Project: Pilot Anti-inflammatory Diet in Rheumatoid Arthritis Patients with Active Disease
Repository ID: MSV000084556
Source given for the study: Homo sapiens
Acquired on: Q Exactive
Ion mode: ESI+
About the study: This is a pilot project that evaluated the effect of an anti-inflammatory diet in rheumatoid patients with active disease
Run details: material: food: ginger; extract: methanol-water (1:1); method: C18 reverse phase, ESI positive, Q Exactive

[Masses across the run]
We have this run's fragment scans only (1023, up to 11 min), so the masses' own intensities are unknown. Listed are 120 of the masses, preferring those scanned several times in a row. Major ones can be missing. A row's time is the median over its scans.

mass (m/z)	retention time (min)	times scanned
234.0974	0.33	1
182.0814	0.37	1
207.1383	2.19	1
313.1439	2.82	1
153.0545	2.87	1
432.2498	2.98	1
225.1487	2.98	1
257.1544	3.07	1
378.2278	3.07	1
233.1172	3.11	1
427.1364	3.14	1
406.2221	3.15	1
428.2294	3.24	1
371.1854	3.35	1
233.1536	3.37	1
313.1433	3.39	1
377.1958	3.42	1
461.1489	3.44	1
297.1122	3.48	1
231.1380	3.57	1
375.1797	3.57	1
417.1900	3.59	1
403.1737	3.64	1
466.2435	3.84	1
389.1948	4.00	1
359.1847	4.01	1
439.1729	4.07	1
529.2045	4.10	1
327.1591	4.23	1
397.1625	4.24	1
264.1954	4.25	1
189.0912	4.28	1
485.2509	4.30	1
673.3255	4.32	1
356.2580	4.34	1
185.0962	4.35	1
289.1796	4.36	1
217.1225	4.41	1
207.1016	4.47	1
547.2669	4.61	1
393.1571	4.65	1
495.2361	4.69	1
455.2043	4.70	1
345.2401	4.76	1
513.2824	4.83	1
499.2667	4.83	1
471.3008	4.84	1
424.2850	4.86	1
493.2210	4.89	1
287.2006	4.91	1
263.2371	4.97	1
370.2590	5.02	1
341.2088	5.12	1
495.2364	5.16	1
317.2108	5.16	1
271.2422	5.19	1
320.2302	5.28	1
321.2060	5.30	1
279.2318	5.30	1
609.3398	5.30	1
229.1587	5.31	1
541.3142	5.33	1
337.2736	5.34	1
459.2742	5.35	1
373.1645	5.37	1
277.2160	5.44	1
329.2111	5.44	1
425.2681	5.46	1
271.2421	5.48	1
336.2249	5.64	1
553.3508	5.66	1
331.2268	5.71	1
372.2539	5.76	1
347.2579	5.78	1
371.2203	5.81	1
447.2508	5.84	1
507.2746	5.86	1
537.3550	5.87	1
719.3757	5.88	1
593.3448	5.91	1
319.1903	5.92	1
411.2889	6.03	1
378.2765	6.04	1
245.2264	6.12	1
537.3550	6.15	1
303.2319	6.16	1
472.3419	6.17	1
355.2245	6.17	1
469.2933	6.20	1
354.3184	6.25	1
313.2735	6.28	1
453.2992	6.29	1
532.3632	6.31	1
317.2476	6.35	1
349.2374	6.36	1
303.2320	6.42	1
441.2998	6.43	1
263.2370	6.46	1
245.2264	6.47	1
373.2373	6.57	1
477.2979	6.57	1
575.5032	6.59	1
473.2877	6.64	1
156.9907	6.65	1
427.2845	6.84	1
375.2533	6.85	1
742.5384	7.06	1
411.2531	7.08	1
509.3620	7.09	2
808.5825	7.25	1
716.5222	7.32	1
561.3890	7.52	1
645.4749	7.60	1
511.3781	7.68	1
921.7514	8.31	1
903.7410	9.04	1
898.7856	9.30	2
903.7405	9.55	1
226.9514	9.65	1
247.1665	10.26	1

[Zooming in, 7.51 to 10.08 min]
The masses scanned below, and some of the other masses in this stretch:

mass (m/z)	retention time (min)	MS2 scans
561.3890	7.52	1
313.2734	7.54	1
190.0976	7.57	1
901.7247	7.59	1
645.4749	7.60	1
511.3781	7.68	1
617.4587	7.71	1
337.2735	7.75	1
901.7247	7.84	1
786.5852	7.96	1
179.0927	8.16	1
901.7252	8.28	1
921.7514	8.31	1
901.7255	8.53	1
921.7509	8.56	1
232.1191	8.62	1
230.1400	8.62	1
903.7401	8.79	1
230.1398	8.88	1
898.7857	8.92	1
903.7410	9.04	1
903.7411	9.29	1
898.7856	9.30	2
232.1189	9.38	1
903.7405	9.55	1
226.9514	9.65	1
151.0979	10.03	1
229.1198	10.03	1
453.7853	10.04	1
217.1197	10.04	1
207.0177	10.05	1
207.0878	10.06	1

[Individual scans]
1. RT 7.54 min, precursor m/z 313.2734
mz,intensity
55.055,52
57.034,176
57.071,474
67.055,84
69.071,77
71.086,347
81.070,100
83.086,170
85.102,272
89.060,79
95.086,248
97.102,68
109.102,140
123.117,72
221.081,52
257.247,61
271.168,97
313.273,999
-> Probably MG 16:0, C19H38O4, as [M+H-H2O]+.
Fragment ions:
  m/z 55.055 C4H7+
  m/z 57.034 C3H5O+
  m/z 57.071 C4H9+
  m/z 67.055 C5H7+
  m/z 69.071 C5H9+
  m/z 71.086 C5H11+
  m/z 81.070 C6H9+
  m/z 83.086 C6H11+
  m/z 85.102 C6H13+
  m/z 95.086 C7H11+
  m/z 97.102 C7H13+
  m/z 109.102 C8H13+
  m/z 123.117 C9H15+
  m/z 257.247 C16H33O2+
  m/z 313.273 precursor

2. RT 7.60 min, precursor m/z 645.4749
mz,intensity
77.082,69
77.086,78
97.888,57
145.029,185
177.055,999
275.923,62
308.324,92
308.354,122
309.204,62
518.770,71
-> Ion formula probably C39H65O7+. A better scan would help confirm this.
Fragment ions:
  m/z 145.029 C9H5O2+
  m/z 177.055 C10H9O3+

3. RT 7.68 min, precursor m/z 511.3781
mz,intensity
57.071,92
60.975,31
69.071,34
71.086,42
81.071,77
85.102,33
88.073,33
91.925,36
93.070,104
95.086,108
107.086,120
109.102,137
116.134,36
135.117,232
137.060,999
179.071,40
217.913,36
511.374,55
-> Ion formula probably C33H51O4+.
Fragment ions:
  m/z 57.071 C4H9+
  m/z 71.086 C5H11+
  m/z 81.071 C6H9+
  m/z 93.070 C7H9+
  m/z 95.086 C7H11+
  m/z 107.086 C8H11+
  m/z 109.102 C8H13+
  m/z 135.117 C10H15+
  m/z 511.374 precursor

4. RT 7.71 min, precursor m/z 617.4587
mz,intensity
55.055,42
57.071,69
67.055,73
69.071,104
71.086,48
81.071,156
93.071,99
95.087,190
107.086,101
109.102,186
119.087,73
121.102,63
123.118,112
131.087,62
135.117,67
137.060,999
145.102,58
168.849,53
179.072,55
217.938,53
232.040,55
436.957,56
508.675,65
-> Low-mass fragments fit 135.117 C10H15+, 123.118 C9H15+, 121.102 C9H13+, 109.102 C8H13+, 107.086 C8H11+, 93.071 C7H9+, 67.055 C5H7+. No confident formula. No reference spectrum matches.

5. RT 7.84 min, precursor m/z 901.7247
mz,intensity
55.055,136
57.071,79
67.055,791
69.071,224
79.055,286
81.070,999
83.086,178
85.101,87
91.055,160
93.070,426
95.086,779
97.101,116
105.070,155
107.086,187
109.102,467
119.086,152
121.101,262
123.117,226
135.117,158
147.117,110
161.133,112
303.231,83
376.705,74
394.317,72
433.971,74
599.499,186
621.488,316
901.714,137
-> Ion formula probably C57H98NaO6+.
Fragment ions:
  m/z 55.055 C4H7+
  m/z 57.071 C4H9+
  m/z 67.055 C5H7+
  m/z 69.071 C5H9+
  m/z 79.055 C6H7+
  m/z 81.070 C6H9+
  m/z 83.086 C6H11+
  m/z 85.101 C6H13+
  m/z 91.055 C7H7+
  m/z 93.070 C7H9+
  m/z 95.086 C7H11+
  m/z 97.101 C7H13+
  m/z 105.070 C8H9+
  m/z 107.086 C8H11+
  m/z 109.102 C8H13+
  m/z 119.086 C9H11+
  m/z 121.101 C9H13+
  m/z 123.117 C9H15+
  m/z 135.117 C10H15+
  m/z 147.117 C11H15+
  m/z 161.133 C12H17+
  m/z 303.231 C20H31O2+

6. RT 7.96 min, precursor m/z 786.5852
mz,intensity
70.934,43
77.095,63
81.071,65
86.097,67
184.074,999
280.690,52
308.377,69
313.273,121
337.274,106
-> Low-mass fragments fit 86.097 C5H12N+, 81.071 C6H9+. No confident formula. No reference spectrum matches.

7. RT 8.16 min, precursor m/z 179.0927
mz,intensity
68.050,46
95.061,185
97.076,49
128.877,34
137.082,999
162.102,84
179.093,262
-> Likely formula C8H10N4O ([M+H]+, ion C8H11N4O+).
Fragment ions:
  m/z 68.050 C4H6N+
  m/z 95.061 C5H7N2+
  m/z 97.076 C5H9N2+
  m/z 137.082 C6H9N4+
  m/z 179.093 precursor

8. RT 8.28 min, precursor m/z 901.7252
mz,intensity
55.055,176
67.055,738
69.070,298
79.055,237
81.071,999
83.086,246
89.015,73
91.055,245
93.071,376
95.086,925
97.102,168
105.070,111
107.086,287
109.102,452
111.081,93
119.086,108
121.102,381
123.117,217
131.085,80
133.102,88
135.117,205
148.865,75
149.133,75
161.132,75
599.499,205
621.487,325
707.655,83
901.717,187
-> Ion formula probably C57H98NaO6+.
Fragment ions:
  m/z 55.055 C4H7+
  m/z 67.055 C5H7+
  m/z 69.070 C5H9+
  m/z 79.055 C6H7+
  m/z 81.071 C6H9+
  m/z 83.086 C6H11+
  m/z 91.055 C7H7+
  m/z 93.071 C7H9+
  m/z 95.086 C7H11+
  m/z 97.102 C7H13+
  m/z 105.070 C8H9+
  m/z 107.086 C8H11+
  m/z 109.102 C8H13+
  m/z 111.081 C7H11O+
  m/z 119.086 C9H11+
  m/z 121.102 C9H13+
  m/z 123.117 C9H15+
  m/z 131.085 C10H11+
  m/z 133.102 C10H13+
  m/z 135.117 C10H15+
  m/z 149.133 C11H17+
  m/z 161.132 C12H17+
  m/z 901.717 precursor

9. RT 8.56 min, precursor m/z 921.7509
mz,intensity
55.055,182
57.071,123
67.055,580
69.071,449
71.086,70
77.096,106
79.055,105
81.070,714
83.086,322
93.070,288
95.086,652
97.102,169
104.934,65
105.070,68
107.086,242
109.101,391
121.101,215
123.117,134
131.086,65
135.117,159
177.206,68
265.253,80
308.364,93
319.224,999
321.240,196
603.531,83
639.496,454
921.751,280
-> Ion formula probably C57H102NaO7+.
Fragment ions:
  m/z 55.055 C4H7+
  m/z 57.071 C4H9+
  m/z 67.055 C5H7+
  m/z 69.071 C5H9+
  m/z 71.086 C5H11+
  m/z 79.055 C6H7+
  m/z 81.070 C6H9+
  m/z 83.086 C6H11+
  m/z 93.070 C7H9+
  m/z 95.086 C7H11+
  m/z 97.102 C7H13+
  m/z 105.070 C8H9+
  m/z 107.086 C8H11+
  m/z 109.101 C8H13+
  m/z 121.101 C9H13+
  m/z 123.117 C9H15+
  m/z 131.086 C10H11+
  m/z 135.117 C10H15+
  m/z 265.253 C18H33O+
  m/z 319.224 C18H32NaO3+
  m/z 321.240 C18H34NaO3+
  m/z 603.531 C37H72NaO4+
  m/z 639.496 C39H68NaO5+
  m/z 921.751 precursor

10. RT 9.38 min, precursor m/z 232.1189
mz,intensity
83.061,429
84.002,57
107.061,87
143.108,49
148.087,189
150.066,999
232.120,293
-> Ion formula probably C11H14N5O+. This spectrum alone may not be enough to confirm it.
Fragment ions:
  m/z 83.061 C4H7N2+
  m/z 107.061 C6H7N2+
  m/z 148.087 C8H10N3+
  m/z 150.066 C7H8N3O+
  m/z 232.120 precursor

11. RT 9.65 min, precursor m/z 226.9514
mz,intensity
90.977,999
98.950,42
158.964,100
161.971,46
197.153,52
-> Likely salt cluster ion.

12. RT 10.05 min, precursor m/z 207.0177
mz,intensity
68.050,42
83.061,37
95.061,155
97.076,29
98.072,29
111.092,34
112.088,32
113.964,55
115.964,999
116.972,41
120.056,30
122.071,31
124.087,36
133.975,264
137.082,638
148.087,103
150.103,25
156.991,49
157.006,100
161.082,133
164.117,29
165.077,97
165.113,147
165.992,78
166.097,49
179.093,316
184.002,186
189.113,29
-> Low-mass fragments fit 95.061 C5H7N2+. No confident formula. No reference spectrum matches.

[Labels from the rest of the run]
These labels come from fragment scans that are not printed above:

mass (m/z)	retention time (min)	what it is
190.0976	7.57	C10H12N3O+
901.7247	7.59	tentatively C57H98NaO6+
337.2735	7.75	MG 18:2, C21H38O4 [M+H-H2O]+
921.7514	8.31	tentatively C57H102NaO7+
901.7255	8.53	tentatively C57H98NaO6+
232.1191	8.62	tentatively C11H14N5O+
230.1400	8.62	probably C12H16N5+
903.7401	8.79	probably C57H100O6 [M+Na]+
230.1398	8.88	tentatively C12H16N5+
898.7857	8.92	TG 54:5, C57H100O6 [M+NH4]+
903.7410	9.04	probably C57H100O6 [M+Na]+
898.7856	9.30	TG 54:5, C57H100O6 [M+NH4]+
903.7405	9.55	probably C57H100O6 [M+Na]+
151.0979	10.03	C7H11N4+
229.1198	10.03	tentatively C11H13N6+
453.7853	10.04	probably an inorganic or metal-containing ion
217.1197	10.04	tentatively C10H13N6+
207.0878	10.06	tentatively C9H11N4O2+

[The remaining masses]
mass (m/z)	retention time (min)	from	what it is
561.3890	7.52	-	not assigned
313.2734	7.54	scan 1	likely MG 16:0, C19H38O4 [M+H-H2O]+
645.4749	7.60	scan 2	tentatively C39H65O7+
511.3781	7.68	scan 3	tentatively C33H51O4+
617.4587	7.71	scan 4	not assigned
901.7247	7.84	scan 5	tentatively C57H98NaO6+
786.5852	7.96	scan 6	not assigned
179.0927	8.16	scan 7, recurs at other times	probably C8H10N4O [M+H]+ (perhaps background, or a peak's tail)
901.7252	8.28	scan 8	tentatively C57H98NaO6+
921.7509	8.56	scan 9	tentatively C57H102NaO7+
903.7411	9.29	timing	probably [M+Na]+ of the molecule that gives 898.7856 (TG 54:5)
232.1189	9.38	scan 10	tentatively C11H14N5O+
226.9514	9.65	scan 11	probably a salt cluster ion
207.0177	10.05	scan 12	not assigned

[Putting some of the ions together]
- At 9.30 min, 2 masses probably come from one molecule, TG 54:5 (C57H100O6): 898.7856 [M+NH4]+ and 903.7411 [M+Na]+.